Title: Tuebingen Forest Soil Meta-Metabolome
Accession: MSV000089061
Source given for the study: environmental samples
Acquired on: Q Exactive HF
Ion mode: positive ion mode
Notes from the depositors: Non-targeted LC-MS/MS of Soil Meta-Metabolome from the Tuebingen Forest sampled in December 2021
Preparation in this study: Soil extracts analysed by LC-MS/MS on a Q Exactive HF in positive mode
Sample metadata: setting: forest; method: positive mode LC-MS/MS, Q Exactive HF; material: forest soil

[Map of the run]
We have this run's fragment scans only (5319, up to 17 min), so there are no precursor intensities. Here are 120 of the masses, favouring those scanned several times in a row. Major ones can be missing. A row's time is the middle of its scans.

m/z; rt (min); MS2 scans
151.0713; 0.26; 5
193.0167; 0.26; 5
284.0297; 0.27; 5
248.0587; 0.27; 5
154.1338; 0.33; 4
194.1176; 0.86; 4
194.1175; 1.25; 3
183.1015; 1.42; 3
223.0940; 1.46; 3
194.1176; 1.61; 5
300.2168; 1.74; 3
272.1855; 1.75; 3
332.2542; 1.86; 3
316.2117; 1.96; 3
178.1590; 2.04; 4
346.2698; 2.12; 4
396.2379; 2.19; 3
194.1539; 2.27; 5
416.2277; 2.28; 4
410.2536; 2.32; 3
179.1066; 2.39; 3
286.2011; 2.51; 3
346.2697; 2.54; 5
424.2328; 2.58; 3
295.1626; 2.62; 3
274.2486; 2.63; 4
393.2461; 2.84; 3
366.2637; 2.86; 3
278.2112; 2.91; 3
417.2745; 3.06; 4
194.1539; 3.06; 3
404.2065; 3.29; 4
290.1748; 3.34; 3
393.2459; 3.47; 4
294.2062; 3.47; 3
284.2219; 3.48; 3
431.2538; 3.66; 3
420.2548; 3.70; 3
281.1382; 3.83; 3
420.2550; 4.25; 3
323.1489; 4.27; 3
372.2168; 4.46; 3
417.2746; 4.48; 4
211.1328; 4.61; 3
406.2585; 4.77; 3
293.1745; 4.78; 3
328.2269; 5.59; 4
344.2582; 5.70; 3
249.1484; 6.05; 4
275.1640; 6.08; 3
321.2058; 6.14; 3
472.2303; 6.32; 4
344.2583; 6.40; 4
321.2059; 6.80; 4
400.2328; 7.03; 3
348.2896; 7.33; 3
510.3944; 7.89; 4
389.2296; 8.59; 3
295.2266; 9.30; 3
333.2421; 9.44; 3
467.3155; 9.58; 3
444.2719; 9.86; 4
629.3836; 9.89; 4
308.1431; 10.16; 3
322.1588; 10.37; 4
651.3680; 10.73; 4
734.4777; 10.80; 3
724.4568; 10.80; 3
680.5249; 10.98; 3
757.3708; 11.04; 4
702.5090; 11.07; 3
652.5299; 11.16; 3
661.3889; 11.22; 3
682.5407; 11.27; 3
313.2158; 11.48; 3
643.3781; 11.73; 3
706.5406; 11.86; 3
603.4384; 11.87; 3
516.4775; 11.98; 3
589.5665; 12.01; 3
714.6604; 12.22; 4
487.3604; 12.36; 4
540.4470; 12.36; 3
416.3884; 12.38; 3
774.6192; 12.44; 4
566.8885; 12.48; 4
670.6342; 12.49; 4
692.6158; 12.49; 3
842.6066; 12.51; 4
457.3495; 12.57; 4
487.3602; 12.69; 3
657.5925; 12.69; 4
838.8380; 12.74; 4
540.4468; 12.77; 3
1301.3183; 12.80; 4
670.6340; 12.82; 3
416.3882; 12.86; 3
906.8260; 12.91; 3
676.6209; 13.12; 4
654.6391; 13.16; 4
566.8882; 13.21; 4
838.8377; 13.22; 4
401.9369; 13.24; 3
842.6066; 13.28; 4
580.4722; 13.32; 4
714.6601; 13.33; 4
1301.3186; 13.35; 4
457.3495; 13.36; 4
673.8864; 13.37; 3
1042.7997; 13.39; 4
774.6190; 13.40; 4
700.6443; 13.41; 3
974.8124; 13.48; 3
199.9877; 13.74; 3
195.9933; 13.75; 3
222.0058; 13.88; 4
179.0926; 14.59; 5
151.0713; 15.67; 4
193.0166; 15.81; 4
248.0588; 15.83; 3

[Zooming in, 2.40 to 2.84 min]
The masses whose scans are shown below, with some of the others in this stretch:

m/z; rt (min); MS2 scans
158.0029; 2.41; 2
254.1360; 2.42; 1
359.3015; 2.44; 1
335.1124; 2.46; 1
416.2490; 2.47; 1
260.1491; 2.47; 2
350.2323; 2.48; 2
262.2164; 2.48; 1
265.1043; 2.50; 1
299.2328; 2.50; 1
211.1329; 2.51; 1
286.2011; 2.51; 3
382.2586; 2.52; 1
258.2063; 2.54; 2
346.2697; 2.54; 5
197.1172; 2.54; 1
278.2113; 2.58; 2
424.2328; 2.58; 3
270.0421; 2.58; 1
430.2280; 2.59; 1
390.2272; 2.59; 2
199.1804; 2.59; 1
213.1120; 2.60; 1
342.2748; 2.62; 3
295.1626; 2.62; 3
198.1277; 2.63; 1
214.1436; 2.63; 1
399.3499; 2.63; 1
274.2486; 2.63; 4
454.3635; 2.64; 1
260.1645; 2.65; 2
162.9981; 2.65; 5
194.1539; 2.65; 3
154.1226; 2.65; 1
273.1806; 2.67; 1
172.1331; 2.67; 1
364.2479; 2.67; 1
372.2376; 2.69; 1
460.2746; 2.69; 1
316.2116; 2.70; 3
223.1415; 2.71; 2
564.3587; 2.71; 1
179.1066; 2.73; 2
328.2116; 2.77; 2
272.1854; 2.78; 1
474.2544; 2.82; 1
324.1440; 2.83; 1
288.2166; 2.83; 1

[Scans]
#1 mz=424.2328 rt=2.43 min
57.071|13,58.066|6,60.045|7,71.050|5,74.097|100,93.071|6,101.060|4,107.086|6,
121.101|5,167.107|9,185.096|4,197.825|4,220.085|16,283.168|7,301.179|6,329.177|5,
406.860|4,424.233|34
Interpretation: Tentative composition C22H34NO7+. Another ion of the same compound would help confirm this.
Fragment ions:
57.071 C4H9+
58.066 C3H8N+
60.045 C2H6NO+
71.050 C4H7O+
74.097 C4H12N+
93.071 C7H9+
101.060 C5H9O2+
107.086 C8H11+
167.107 C10H15O2+
185.096 C13H13O+
424.233 C22H34NO7+ (precursor)

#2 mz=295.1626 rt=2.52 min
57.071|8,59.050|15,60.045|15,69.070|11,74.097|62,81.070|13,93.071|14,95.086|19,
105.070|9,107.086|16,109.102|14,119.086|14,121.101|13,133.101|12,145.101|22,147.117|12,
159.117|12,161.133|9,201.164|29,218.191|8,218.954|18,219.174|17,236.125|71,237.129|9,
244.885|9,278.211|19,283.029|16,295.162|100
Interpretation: The ion is C13H24N2NaO4+. Another ion of the same compound would help confirm this.
Fragment ions:
57.071 C4H9+
59.050 C3H7O+
60.045 C2H6NO+
69.070 C5H9+
74.097 C4H12N+
81.070 C6H9+
93.071 C7H9+
95.086 C7H11+
105.070 C8H9+
107.086 C8H11+ loss of C5H13N2NaO4
109.102 C8H13+ loss of C5H11N2NaO4
119.086 C9H11+
161.133 C12H17+
236.125 C11H19NNaO3+ loss of C2H5NO
295.162 C13H24N2NaO4+ (precursor)

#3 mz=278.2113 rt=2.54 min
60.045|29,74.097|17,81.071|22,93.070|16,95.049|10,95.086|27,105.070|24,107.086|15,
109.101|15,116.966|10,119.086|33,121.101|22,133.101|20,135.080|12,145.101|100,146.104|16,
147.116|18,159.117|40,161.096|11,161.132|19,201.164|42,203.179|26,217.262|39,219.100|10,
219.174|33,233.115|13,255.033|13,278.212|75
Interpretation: The ion is C17H28NO2+.
Fragment ions:
60.045 C2H6NO+
74.097 C4H12N+
81.071 C6H9+ loss of C11H19NO2
93.070 C7H9+ loss of C10H19NO2
95.049 C6H7O+ loss of C11H21NO
95.086 C7H11+ loss of C10H17NO2
105.070 C8H9+ loss of C9H19NO2
107.086 C8H11+ loss of C9H17NO2
109.101 C8H13+ loss of C9H15NO2
119.086 C9H11+ loss of C8H17NO2
135.080 C9H11O+ loss of C8H17NO
161.096 C11H13O+ loss of C6H15NO
161.132 C12H17+ loss of C5H11NO2
201.164 C15H21+ loss of C2H7NO2
203.179 C15H23+ loss of C2H5NO2
278.212 C17H28NO2+ (precursor)

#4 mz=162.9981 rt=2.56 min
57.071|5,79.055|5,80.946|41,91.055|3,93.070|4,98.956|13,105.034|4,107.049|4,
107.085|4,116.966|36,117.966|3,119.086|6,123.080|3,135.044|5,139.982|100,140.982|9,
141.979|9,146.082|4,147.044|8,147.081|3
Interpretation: Reads as inorganic or metal-containing ion.

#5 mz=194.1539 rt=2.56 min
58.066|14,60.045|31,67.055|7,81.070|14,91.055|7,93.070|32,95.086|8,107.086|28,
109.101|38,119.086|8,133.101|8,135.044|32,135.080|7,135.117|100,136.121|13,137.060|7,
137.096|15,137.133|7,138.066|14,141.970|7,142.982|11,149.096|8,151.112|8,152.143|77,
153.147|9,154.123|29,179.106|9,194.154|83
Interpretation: The ion is C12H20NO+.
Fragment ions:
58.066 C3H8N+ loss of C9H12O
60.045 C2H6NO+ loss of C10H14
67.055 C5H7+ loss of C7H13NO
81.070 C6H9+ loss of C6H11NO
91.055 C7H7+ loss of C5H13NO
93.070 C7H9+ loss of C5H11NO
95.086 C7H11+ loss of C5H9NO
107.086 C8H11+ loss of C4H9NO
109.101 C8H13+ loss of C4H7NO
119.086 C9H11+ loss of C3H9NO
135.080 C9H11O+ loss of C3H9N
137.096 C9H13O+ loss of C3H7N
137.133 C10H17+ loss of C2H3NO
151.112 C10H15O+ loss of C2H5N
152.143 C10H18N+ loss of C2H2O
154.123 C9H16NO+ loss of C3H4
194.154 C12H20NO+ (precursor)

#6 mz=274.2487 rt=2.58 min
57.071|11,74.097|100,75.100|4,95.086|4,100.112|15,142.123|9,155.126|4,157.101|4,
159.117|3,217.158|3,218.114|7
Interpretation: Fragments with one fitting formula: 142.123 C8H16NO+, 100.112 C6H14N+, 74.097 C4H12N+. Tentative formulas, best first: C14H32N3O2+ 0.22.

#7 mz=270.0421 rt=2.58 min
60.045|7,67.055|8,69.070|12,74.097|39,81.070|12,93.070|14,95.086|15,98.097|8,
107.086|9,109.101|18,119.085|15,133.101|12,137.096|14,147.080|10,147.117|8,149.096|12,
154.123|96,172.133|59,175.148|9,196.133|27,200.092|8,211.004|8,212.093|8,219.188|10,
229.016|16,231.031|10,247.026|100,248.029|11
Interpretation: Fragments with one fitting formula: 119.085 C9H11+, 107.086 C8H11+, 95.086 C7H11+, 93.070 C7H9+, 81.070 C6H9+, 69.070 C5H9+, 67.055 C5H7+, 60.045 C2H6NO+.

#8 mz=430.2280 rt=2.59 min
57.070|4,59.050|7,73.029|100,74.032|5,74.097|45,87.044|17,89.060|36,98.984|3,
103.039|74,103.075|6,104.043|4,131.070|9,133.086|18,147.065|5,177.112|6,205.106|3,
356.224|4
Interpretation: Tentative composition C17H36NO11+.
Fragment ions:
57.070 C4H9+
59.050 C3H7O+
73.029 C3H5O2+
87.044 C4H7O2+
89.060 C4H9O2+
103.039 C4H7O3+
103.075 C5H11O2+
131.070 C6H11O3+
147.065 C6H11O4+
177.112 C8H17O4+

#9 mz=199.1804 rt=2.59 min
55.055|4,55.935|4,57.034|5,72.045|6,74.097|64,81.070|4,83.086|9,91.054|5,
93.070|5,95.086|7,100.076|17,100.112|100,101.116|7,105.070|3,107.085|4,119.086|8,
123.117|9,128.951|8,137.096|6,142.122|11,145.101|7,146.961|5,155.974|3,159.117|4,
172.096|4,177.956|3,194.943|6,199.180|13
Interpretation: Tentative composition C11H23N2O+.
Fragment ions:
57.034 C3H5O+ loss of C8H18N2
72.045 C3H6NO+ loss of C8H17N
74.097 C4H12N+ loss of C7H11NO
83.086 C6H11+ loss of C5H12N2O
91.054 C7H7+
93.070 C7H9+
95.086 C7H11+ loss of C4H12N2O
100.076 C5H10NO+ loss of C6H13N
100.112 C6H14N+ loss of C5H9NO
142.122 C8H16NO+ loss of C3H7N
199.180 C11H23N2O+ (precursor)

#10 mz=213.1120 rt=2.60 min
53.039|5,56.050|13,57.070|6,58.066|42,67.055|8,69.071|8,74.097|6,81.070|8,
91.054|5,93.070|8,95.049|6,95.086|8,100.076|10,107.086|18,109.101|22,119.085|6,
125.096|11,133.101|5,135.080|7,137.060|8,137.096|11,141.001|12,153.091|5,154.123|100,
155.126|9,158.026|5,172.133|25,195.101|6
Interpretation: Tentative composition C11H17O4+. Some main peaks are unassigned, so the spectrum may be mixed.

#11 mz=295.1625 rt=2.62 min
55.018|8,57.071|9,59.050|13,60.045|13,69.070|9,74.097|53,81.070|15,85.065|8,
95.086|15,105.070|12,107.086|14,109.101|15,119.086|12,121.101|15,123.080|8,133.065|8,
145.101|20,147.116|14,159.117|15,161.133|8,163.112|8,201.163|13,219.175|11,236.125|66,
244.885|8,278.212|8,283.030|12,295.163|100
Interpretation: The ion is C13H24N2NaO4+. Another ion of the same compound would help confirm this.
Fragment ions:
55.018 C3H3O+
57.071 C4H9+
59.050 C3H7O+
60.045 C2H6NO+
69.070 C5H9+
74.097 C4H12N+
81.070 C6H9+
85.065 C5H9O+
95.086 C7H11+
105.070 C8H9+
107.086 C8H11+ loss of C5H13N2NaO4
109.101 C8H13+ loss of C5H11N2NaO4
119.086 C9H11+
123.080 C8H11O+ loss of C5H13N2NaO3
133.065 C9H9O+
161.133 C12H17+
163.112 C11H15O+
236.125 C11H19NNaO3+ loss of C2H5NO
295.163 C13H24N2NaO4+ (precursor)

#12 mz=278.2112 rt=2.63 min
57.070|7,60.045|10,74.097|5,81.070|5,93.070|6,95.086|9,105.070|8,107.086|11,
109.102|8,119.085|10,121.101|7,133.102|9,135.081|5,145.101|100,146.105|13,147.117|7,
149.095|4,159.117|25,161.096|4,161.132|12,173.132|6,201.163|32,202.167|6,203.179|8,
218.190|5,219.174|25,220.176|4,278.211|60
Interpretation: The ion is C17H28NO2+.
Fragment ions:
57.070 C4H9+
60.045 C2H6NO+
74.097 C4H12N+
81.070 C6H9+ loss of C11H19NO2
93.070 C7H9+ loss of C10H19NO2
95.086 C7H11+ loss of C10H17NO2
105.070 C8H9+ loss of C9H19NO2
107.086 C8H11+ loss of C9H17NO2
109.102 C8H13+ loss of C9H15NO2
119.085 C9H11+ loss of C8H17NO2
135.081 C9H11O+ loss of C8H17NO
161.096 C11H13O+ loss of C6H15NO
161.132 C12H17+ loss of C5H11NO2
201.163 C15H21+ loss of C2H7NO2
218.190 C15H24N+ loss of C2H4O2
219.174 C15H23O+ loss of C2H5NO
278.211 C17H28NO2+ (precursor)

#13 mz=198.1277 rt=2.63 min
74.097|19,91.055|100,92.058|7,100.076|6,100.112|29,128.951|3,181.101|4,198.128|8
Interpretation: The ion is C14H16N+.
Fragment ions:
91.055 C7H7+ loss of C7H9N
181.101 C14H13+ loss of NH3
198.128 C14H16N+ (precursor)

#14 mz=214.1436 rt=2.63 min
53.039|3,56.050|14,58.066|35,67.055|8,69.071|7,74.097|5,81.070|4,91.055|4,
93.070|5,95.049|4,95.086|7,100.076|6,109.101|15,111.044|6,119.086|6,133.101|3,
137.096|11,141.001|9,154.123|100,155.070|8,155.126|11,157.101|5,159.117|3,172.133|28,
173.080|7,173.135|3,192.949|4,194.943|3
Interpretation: The ion is C11H20NO3+.
Fragment ions:
56.050 C3H6N+ loss of C8H14O3
58.066 C3H8N+ loss of C8H12O3
67.055 C5H7+ loss of C6H13NO3
69.071 C5H9+ loss of C6H11NO3
74.097 C4H12N+ loss of C7H8O3
81.070 C6H9+ loss of C5H11NO3
91.055 C7H7+
93.070 C7H9+ loss of C4H11NO3
95.049 C6H7O+ loss of C5H13NO2
95.086 C7H11+ loss of C4H9NO3
100.076 C5H10NO+ loss of C6H10O2
109.101 C8H13+ loss of C3H7NO3
111.044 C6H7O2+ loss of C5H13NO
119.086 C9H11+
137.096 C9H13O+ loss of C2H7NO2
154.123 C9H16NO+ loss of C2H4O2
155.070 C8H11O3+ loss of C3H9N
172.133 C9H18NO2+ loss of C2H2O

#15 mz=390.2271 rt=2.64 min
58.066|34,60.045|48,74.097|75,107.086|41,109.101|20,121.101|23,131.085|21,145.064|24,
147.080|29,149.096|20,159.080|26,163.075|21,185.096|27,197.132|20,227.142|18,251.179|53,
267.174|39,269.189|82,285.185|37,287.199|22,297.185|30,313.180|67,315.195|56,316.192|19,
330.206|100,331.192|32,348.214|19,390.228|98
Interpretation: The ion is C22H32NO5+.
Fragment ions:
58.066 C3H8N+
60.045 C2H6NO+
74.097 C4H12N+
107.086 C8H11+
109.101 C8H13+
145.064 C10H9O+
147.080 C10H11O+
159.080 C11H11O+
163.075 C10H11O2+
185.096 C13H13O+
197.132 C15H17+ loss of C7H15NO5
251.179 C19H23+ loss of C3H9NO5
267.174 C19H23O+ loss of C3H9NO4
269.189 C19H25O+ loss of C3H7NO4
285.185 C19H25O2+ loss of C3H7NO3
297.185 C20H25O2+ loss of C2H7NO3
313.180 C20H25O3+ loss of C2H7NO2
316.192 C19H26NO3+ loss of C3H6O2
330.206 C20H28NO3+ loss of C2H4O2
331.192 C20H27O4+ loss of C2H5NO
390.228 C22H32NO5+ (precursor)

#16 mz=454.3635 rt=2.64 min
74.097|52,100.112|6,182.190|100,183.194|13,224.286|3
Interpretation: Tentative formulas, best first: C25H48N3O4+ 0.67. Top candidate: [M+H]+ of C25H47N3O4. Under C25H48N3O4+: peaks explained: 182.190 C12H24N+, 100.112 C6H14N+, 74.097 C4H12N+.

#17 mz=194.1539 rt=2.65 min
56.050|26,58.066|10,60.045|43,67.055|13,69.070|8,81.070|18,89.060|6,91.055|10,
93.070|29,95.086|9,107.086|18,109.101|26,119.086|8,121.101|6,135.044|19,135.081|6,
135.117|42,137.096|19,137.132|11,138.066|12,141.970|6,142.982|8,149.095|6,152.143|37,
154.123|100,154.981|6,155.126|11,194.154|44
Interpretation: The ion is C12H20NO+.
Fragment ions:
56.050 C3H6N+ loss of C9H14O
58.066 C3H8N+ loss of C9H12O
60.045 C2H6NO+ loss of C10H14
67.055 C5H7+ loss of C7H13NO
69.070 C5H9+ loss of C7H11NO
81.070 C6H9+ loss of C6H11NO
91.055 C7H7+ loss of C5H13NO
93.070 C7H9+ loss of C5H11NO
95.086 C7H11+ loss of C5H9NO
107.086 C8H11+ loss of C4H9NO
109.101 C8H13+ loss of C4H7NO
119.086 C9H11+ loss of C3H9NO
135.081 C9H11O+ loss of C3H9N
137.096 C9H13O+ loss of C3H7N
137.132 C10H17+ loss of C2H3NO
152.143 C10H18N+ loss of C2H2O
154.123 C9H16NO+ loss of C3H4
194.154 C12H20NO+ (precursor)

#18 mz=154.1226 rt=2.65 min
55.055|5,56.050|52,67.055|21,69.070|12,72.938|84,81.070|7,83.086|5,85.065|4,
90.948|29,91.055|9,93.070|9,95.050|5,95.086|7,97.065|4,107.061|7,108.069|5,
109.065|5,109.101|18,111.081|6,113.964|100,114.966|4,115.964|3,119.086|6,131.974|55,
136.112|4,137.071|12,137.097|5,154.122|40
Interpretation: The ion is C9H16NO+. Some main peaks are unassigned, so the spectrum may be mixed.

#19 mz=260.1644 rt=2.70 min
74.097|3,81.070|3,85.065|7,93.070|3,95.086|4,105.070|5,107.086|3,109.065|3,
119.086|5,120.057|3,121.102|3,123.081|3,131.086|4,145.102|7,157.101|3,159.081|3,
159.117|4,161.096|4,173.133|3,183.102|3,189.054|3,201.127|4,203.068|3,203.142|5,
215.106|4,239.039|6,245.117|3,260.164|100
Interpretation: Tentative composition C16H22NO2+.
Fragment ions:
74.097 C4H12N+ loss of C12H10O2
81.070 C6H9+ loss of C10H13NO2
85.065 C5H9O+ loss of C11H13NO
93.070 C7H9+ loss of C9H13NO2
95.086 C7H11+ loss of C9H11NO2
105.070 C8H9+ loss of C8H13NO2
107.086 C8H11+ loss of C8H11NO2
109.065 C7H9O+ loss of C9H13NO
119.086 C9H11+ loss of C7H11NO2
120.057 C8H8O+•
123.081 C8H11O+ loss of C8H11NO
157.101 C12H13+ loss of C4H9NO2
159.081 C11H11O+ loss of C5H11NO
161.096 C11H13O+ loss of C5H9NO
201.127 C14H17O+ loss of C2H5NO
215.106 C14H15O2+ loss of C2H7N
260.164 C16H22NO2+ (precursor)

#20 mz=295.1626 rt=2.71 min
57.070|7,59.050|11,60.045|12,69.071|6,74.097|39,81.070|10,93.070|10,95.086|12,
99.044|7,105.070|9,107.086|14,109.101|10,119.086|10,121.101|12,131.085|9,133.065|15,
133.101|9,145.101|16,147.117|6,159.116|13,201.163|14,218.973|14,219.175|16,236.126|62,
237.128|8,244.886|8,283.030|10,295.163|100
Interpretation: The ion is C13H24N2NaO4+. Another ion of the same compound would help confirm this.
Fragment ions:
57.070 C4H9+
59.050 C3H7O+
60.045 C2H6NO+
69.071 C5H9+
74.097 C4H12N+
81.070 C6H9+
93.070 C7H9+
95.086 C7H11+
99.044 C5H7O2+ loss of C8H17N2NaO2
105.070 C8H9+
107.086 C8H11+ loss of C5H13N2NaO4
109.101 C8H13+ loss of C5H11N2NaO4
119.086 C9H11+
133.065 C9H9O+
236.126 C11H19NNaO3+ loss of C2H5NO
295.163 C13H24N2NaO4+ (precursor)

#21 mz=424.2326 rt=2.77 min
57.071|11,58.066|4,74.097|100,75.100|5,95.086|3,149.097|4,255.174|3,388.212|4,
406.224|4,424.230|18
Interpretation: Tentative composition C22H34NO7+.
Fragment ions:
57.071 C4H9+
74.097 C4H12N+
406.224 C22H32NO6+ loss of H2O
424.230 C22H34NO7+ (precursor)

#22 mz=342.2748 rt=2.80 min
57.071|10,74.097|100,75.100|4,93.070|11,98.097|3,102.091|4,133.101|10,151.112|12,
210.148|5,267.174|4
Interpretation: Fragments with one fitting formula: 151.112 C10H15O+, 93.070 C7H9+, 74.097 C4H12N+. Tentative formulas, best first: C18H36N3O3+ 0.49.

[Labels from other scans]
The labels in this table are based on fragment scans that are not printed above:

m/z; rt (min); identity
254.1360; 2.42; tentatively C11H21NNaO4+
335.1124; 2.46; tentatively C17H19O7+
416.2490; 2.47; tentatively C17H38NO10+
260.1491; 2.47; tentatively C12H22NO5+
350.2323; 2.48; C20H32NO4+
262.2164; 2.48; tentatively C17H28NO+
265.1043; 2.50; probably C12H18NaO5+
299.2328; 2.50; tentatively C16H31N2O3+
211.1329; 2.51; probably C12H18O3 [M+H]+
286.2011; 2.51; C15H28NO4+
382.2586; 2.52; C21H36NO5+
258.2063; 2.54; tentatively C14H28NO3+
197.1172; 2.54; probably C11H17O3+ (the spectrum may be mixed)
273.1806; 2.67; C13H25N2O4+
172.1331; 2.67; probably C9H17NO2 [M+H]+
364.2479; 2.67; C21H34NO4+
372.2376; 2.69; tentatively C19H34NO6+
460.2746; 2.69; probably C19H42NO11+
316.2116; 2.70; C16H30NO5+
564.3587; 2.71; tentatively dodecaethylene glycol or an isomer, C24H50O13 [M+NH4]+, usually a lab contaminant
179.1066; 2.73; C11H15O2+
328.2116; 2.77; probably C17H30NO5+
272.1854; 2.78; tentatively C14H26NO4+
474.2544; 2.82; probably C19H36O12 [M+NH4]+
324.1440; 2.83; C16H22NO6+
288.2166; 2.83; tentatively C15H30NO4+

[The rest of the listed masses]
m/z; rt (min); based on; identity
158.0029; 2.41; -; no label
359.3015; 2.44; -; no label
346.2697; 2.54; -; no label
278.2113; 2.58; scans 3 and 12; C17H28NO2+
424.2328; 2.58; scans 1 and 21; tentatively C22H34NO7+
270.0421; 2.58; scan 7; no label
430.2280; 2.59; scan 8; tentatively C17H36NO11+
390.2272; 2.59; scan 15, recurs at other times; C22H32NO5+ (perhaps background, or a peak's tail)
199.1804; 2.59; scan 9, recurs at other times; tentatively C11H23N2O+ (perhaps background, or a peak's tail)
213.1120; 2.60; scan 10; tentatively C11H17O4+ (the spectrum may be mixed)
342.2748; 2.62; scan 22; no label
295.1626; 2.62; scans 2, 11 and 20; probably C13H24N2NaO4+
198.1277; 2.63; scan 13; C14H16N+
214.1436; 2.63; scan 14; C11H20NO3+
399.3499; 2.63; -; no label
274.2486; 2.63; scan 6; no label
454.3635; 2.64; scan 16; no label
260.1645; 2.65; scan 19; tentatively C16H22NO2+
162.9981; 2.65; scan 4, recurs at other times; probably an inorganic or metal-containing ion (perhaps background, or a peak's tail)
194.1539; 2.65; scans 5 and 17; C12H20NO+
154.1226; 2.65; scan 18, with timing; probably [M+H-H2O]+ of the molecule that gives 172.1331 (C9H17NO2)
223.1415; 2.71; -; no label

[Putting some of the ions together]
- At 2.67 min, 2 masses probably come from one molecule, C9H17NO2: 172.1331 [M+H]+ and 154.1226 [M+H-H2O]+.